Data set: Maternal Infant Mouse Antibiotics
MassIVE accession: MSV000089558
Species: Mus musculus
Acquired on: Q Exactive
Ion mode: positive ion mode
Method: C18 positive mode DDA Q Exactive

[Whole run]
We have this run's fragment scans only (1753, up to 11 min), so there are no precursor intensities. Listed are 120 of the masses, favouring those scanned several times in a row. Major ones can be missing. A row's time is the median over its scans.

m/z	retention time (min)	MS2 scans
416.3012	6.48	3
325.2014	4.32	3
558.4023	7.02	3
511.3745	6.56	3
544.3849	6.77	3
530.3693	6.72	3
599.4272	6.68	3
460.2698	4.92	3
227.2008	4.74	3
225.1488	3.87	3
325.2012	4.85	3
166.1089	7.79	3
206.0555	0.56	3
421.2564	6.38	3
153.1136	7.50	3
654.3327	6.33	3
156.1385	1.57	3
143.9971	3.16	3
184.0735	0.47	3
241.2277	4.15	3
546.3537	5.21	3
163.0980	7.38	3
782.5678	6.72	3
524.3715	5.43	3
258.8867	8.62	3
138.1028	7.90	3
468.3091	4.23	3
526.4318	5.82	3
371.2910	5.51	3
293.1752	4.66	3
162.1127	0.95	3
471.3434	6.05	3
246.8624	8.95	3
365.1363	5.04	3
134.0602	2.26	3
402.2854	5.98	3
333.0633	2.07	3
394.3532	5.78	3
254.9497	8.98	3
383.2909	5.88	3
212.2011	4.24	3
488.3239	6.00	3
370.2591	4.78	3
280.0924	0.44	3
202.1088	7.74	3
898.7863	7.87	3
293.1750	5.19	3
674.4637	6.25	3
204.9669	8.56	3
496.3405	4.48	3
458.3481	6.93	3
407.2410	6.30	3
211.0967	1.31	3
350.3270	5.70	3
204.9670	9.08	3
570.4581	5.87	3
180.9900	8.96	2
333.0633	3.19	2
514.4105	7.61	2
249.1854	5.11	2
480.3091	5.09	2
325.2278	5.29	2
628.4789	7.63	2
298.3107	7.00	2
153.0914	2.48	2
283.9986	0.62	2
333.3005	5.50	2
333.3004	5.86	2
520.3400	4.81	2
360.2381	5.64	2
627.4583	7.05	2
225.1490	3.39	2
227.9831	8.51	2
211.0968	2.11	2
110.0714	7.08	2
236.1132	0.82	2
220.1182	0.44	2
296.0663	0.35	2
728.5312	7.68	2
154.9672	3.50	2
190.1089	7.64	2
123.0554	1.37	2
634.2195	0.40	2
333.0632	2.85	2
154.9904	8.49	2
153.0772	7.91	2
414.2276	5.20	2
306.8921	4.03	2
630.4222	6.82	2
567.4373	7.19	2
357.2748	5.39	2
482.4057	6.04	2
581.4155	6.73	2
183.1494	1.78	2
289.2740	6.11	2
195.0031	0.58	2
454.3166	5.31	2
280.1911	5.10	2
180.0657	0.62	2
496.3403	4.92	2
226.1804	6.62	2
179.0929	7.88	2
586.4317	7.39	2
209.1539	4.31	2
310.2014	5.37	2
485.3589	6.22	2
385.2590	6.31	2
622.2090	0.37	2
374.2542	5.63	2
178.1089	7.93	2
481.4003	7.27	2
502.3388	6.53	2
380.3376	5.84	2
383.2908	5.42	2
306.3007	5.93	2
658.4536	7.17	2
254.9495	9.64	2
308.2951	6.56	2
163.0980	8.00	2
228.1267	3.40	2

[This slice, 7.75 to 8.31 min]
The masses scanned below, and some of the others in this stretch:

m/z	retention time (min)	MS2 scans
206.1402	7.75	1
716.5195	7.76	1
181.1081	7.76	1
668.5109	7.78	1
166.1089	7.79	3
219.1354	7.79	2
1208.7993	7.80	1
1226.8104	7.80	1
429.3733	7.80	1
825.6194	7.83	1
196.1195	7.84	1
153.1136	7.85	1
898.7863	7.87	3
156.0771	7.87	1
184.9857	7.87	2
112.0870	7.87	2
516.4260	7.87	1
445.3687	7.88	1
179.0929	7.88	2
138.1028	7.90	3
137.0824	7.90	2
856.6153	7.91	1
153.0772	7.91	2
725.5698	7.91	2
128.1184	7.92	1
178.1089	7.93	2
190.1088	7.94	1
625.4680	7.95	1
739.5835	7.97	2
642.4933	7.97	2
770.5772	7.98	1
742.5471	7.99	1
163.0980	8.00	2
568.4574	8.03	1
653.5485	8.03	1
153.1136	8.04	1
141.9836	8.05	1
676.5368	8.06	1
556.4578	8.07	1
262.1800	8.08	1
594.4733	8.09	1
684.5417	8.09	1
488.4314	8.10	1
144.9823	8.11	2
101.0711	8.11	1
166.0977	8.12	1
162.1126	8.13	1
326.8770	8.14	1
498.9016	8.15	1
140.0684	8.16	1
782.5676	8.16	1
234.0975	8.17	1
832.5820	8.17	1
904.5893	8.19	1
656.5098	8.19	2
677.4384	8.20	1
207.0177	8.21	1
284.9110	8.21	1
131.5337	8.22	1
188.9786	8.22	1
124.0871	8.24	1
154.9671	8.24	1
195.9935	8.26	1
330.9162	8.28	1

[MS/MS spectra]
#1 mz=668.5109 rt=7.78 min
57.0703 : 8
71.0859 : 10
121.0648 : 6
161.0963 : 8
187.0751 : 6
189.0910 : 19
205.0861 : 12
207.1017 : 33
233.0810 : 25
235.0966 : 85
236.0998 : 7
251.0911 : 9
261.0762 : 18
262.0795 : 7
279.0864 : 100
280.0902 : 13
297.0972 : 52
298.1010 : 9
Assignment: By mass alone: 121.0648 C8H9O+, 71.0859 C5H11+, 57.0703 C4H9+.

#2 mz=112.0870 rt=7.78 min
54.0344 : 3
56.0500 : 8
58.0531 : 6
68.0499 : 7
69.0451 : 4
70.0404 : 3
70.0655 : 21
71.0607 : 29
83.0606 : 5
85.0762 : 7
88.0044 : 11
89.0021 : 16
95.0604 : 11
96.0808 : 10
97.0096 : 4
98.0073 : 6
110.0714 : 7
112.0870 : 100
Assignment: Ion formula C5H10N3+; adduct and structure open.

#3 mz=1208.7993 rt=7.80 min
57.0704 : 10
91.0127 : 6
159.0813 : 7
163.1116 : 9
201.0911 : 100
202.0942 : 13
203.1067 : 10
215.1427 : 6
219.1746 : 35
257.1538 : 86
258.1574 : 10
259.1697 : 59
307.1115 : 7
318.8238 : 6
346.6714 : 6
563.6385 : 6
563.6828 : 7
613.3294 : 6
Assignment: By mass alone: 163.1116 C11H15O+, 57.0704 C4H9+.

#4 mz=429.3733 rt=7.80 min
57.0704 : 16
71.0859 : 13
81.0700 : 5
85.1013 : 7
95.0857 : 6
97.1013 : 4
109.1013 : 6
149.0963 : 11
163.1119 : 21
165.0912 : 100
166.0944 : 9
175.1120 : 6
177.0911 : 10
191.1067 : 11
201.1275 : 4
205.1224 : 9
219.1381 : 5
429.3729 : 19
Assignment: Ion formula C29H49O2+; adduct and structure open. Likely class: Prenol lipids.

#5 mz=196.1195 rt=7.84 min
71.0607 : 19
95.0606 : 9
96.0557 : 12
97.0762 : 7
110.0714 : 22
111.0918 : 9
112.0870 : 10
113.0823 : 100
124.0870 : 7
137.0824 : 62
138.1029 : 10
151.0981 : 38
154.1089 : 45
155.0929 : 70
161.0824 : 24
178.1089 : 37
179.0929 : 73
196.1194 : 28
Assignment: Ion formula C8H14N5O+; adduct and structure open.

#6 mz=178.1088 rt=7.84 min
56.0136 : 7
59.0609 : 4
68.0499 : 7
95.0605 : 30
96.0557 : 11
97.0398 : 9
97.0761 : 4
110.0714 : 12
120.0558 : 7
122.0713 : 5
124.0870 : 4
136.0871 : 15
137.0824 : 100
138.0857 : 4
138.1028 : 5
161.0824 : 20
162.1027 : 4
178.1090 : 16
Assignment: Ion formula C8H12N5+; adduct and structure open.

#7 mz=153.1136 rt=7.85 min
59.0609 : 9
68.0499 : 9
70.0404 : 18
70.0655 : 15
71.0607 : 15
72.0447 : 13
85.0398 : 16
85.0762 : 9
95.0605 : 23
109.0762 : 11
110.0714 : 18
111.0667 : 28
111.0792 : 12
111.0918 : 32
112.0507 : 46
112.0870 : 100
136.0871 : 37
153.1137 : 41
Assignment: Ion formula C7H13N4+; adduct and structure open.

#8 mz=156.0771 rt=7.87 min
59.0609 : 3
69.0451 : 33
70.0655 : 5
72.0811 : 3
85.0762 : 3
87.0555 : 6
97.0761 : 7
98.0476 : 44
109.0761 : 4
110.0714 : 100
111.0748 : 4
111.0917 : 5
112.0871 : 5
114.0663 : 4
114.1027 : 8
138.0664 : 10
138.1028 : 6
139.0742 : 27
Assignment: Neutral losses: CH2O2 to 110.0714. Likely histidine, NC(Cc1c[nH]cn1)C(=O)O (C6H9N3O2, [M+H]+).
Candidates for C6H9N3O2 [M+H]+, with the chance of each: 77% histidine, NC(Cc1c[nH]cn1)C(=O)O; 23% something else

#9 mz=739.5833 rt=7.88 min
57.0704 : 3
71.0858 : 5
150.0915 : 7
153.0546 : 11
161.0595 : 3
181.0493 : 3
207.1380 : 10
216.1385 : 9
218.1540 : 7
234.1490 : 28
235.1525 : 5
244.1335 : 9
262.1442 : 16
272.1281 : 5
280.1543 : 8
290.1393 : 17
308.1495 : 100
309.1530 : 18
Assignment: Ion formula probably C45H80NaO6+. Another ion of the same compound would help confirm this. Some main peaks are unassigned, so the spectrum may be mixed.

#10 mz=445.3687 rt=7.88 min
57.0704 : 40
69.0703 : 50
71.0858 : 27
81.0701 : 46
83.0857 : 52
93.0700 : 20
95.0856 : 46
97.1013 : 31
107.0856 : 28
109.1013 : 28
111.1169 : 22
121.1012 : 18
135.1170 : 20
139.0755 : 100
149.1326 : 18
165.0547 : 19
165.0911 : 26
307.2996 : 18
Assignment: Ion formula C29H49O3+; adduct and structure open.
Candidates for C29H48O3 [M+H]+, with the chance of each: 8% Cc1c(C)c2c(c(C=O)c1O)CCC(C)(CCCC(C)CCCC(C)CCCC(C)C)O2; 4% CC(=CCC1=C(C)C(=O)C2(C)OC2(C)C1=O)CCCC(C)CCCC(C)CCCC(C)C; 88% something else

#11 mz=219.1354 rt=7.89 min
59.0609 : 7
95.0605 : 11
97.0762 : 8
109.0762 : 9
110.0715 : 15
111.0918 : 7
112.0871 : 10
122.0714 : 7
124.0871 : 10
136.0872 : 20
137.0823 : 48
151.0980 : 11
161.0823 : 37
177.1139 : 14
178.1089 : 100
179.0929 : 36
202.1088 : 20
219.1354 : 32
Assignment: Ion formula C10H15N6+; adduct and structure open.

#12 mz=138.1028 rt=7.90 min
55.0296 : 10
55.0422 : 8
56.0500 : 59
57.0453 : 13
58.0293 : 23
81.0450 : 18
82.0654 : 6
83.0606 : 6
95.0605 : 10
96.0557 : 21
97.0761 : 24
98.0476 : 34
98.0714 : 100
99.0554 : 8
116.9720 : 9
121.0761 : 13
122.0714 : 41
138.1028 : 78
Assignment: Neutral losses: NH3 to 121.0761, C3H6 to 96.0557. Likely formula C7H11N3 ([M+H]+, ion C7H12N3+).

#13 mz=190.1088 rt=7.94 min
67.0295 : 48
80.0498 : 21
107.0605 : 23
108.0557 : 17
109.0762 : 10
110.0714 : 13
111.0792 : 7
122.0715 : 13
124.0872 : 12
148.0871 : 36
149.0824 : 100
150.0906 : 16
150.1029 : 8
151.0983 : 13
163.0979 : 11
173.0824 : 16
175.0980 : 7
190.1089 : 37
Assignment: Ion formula C9H12N5+; adduct and structure open.

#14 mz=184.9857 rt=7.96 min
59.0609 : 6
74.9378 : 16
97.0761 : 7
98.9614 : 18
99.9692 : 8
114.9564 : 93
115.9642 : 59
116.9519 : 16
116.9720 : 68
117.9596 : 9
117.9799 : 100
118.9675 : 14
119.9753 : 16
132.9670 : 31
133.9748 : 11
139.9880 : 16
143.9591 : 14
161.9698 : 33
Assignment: Likely inorganic or metal-containing ion. A better scan would help confirm this.

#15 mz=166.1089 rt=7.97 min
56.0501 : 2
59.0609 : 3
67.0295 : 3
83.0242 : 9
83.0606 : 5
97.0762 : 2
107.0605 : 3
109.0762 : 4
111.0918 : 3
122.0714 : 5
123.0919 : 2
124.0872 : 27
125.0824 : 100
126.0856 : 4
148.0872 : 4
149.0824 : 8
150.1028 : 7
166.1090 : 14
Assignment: Ion formula C7H12N5+; adduct and structure open.

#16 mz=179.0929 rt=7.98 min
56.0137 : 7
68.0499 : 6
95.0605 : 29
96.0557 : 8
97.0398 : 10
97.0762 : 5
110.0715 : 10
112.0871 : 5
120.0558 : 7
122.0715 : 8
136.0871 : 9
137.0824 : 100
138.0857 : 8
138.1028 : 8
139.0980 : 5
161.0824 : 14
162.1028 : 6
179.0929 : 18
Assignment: Ion formula C8H11N4O+; adduct and structure open.

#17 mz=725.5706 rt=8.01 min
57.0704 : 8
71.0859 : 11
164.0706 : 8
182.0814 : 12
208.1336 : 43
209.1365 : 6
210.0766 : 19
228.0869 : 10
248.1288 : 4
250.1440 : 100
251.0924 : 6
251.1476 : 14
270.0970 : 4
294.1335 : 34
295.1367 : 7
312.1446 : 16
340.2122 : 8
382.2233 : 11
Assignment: By mass alone: 71.0859 C5H11+, 57.0704 C4H9+.

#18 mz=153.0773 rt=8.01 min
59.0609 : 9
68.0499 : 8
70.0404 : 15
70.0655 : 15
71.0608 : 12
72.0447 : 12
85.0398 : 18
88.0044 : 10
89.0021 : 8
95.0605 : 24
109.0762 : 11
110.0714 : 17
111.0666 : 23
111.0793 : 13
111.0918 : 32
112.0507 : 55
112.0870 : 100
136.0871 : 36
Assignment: Neutral losses: C2H2O to 111.0666, HNCO to 110.0714. Ion formula probably C6H9N4O+.

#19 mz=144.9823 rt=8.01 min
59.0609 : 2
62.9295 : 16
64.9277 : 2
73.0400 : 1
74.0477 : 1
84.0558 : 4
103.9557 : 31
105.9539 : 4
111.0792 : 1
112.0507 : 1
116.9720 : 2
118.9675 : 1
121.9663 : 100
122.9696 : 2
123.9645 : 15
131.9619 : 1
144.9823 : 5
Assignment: Likely inorganic or metal-containing ion.

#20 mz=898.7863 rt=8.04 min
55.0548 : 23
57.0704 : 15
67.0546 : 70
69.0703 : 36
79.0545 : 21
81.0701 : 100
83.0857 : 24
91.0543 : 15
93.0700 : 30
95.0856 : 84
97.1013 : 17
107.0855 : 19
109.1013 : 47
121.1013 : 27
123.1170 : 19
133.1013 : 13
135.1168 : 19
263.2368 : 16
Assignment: Likely formula C57H100O6 ([M+NH4]+, ion C57H104NO6+). Likely class: Glycerolipids.

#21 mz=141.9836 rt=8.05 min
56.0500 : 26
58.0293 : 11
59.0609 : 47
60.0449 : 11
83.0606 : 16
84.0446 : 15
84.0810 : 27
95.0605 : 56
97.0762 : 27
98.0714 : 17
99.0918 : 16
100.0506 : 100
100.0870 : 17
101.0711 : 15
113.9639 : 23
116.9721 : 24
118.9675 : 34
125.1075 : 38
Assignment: Not annotated.

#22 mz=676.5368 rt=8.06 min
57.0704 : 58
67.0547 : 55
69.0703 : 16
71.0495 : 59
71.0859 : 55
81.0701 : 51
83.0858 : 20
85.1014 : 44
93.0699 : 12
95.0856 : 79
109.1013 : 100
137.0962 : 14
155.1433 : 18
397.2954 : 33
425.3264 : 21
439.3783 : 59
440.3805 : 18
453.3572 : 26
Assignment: By mass alone: 109.1013 C8H13+, 95.0856 C7H11+, 71.0495 C4H7O+, 67.0547 C5H7+, 57.0704 C4H9+.

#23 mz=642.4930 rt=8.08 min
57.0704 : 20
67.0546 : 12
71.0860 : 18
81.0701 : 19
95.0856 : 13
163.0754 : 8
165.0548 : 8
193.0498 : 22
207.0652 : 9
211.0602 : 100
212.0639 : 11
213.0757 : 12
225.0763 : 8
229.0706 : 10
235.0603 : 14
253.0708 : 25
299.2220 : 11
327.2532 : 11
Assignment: Likely formula C36H64O8 ([M+NH4]+, ion C36H68NO8+). Likely class: Carboxylic acids and derivatives. A better scan would help confirm this.

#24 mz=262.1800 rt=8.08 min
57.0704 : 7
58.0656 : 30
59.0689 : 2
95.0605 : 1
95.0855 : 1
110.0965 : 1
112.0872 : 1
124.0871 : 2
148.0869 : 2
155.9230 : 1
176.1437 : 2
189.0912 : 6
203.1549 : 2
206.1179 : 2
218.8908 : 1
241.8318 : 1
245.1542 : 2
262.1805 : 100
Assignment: Ion formula C16H24NO2+; adduct and structure open.

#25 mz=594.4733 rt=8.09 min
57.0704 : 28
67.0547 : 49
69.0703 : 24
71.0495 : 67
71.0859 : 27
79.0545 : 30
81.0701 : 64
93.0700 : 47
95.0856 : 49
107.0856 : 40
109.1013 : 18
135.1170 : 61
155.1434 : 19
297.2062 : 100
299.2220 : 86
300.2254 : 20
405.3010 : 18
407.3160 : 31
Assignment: Ion formula probably C35H64NO6+.

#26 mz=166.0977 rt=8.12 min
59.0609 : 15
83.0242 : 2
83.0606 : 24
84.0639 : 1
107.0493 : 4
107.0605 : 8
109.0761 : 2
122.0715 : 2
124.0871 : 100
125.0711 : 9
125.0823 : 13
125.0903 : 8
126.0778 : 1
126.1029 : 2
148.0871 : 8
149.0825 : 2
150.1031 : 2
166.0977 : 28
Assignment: Ion formula C8H12N3O+; adduct and structure open.

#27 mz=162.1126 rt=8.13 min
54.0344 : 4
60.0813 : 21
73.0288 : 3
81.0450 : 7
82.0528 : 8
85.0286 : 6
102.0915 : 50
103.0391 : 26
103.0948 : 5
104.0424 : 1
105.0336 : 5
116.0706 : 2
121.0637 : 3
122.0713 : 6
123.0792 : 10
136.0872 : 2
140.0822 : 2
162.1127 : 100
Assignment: Ion formula C7H16NO3+; adduct and structure open.

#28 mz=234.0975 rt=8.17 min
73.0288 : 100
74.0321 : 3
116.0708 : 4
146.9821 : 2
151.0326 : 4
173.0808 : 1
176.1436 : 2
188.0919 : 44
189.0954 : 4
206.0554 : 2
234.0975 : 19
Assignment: Ion formula C9H16NO6+; adduct and structure open. Likely class: Carboxylic acids and derivatives.
Candidates for C9H15NO6 [M+H]+, with the chance of each: 42% 2-[bis(2-formyloxyethyl)amino]ethyl formate, O=COCCN(CCOC=O)CCOC=O; 5% 3-[bis(2-formyloxyethyl)amino]propanoic acid, O=COCCN(CCOC=O)CCC(=O)O; 4% 3-[bis(2-carboxyethyl)amino]propanoic acid, O=C(O)CCN(CCC(=O)O)CCC(=O)O; 49% something else

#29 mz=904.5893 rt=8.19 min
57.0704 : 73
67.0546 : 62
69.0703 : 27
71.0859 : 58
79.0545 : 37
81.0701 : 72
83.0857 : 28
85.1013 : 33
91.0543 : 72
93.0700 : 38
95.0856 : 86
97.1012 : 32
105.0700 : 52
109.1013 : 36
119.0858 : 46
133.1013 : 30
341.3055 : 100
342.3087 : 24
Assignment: [M+NH4]+ of PI 38:4, C47H83O13P.

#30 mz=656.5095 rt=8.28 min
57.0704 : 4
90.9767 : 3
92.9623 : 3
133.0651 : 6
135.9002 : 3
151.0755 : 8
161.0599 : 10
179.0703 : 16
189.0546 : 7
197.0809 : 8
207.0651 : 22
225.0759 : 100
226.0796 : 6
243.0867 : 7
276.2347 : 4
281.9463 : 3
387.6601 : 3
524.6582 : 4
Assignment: Likely formula C37H66O8 ([M+NH4]+, ion C37H70NO8+). Likely class: Carboxylic acids and derivatives.

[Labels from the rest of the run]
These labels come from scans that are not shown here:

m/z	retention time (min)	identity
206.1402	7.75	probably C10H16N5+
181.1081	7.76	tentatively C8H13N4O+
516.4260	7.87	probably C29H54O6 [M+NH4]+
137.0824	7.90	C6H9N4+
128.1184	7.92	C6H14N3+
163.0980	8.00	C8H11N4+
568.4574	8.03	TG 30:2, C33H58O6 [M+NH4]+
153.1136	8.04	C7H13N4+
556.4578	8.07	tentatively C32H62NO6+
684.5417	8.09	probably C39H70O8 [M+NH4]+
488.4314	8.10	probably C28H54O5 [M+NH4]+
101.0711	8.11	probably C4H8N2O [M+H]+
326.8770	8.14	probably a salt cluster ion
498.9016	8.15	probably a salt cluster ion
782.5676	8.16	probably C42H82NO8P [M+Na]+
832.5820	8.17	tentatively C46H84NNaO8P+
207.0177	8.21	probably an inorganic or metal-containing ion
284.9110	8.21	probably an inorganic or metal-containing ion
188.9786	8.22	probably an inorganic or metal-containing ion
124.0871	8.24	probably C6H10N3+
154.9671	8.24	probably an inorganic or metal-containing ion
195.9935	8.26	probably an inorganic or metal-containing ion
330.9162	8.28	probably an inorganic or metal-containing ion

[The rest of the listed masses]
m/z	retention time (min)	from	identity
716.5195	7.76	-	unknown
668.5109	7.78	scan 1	unknown
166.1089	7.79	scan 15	C7H12N5+
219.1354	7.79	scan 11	C10H15N6+
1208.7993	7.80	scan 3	unknown
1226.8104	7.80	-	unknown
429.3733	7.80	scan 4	C29H49O2+
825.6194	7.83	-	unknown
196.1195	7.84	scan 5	C8H14N5O+
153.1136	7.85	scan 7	C7H13N4+
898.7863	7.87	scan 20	probably C57H100O6 [M+NH4]+
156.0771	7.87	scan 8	likely histidine, C6H9N3O2 [M+H]+
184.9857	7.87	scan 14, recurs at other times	probably an inorganic or metal-containing ion (perhaps background, or a peak's tail)
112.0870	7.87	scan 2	C5H10N3+
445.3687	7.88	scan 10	C29H49O3+
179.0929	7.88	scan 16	C8H11N4O+
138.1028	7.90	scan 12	probably C7H11N3 [M+H]+
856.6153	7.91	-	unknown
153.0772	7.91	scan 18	tentatively C6H9N4O+
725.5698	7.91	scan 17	unknown
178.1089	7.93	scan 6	C8H12N5+
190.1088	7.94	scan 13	C9H12N5+
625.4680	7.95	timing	probably [M+H]+ of the molecule that gives 642.4933 (C36H64O8)
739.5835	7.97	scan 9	tentatively C45H80NaO6+ (the spectrum may be mixed)
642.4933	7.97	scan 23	probably C36H64O8 [M+NH4]+
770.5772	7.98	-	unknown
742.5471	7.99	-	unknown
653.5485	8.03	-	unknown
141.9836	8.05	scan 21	unknown
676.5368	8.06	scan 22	unknown
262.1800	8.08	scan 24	C16H24NO2+
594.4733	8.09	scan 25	tentatively C35H64NO6+
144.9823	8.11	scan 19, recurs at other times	probably an inorganic or metal-containing ion (perhaps background, or a peak's tail)
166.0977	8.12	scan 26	C8H12N3O+
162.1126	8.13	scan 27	C7H16NO3+
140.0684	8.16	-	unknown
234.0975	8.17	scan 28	C9H16NO6+
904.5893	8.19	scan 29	PI 38:4, C47H83O13P [M+NH4]+
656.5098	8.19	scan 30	probably C37H66O8 [M+NH4]+
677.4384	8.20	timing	probably [M+K]+ of the molecule that gives 656.5098 (C37H66O8)
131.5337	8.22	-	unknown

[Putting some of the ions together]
- At 7.97 min, 2 masses probably come from one molecule, C36H64O8: 642.4933 [M+NH4]+ and 625.4680 [M+H]+.
- At 8.19 min, 2 masses probably come from one molecule, C37H66O8: 656.5098 [M+NH4]+ and 677.4384 [M+K]+.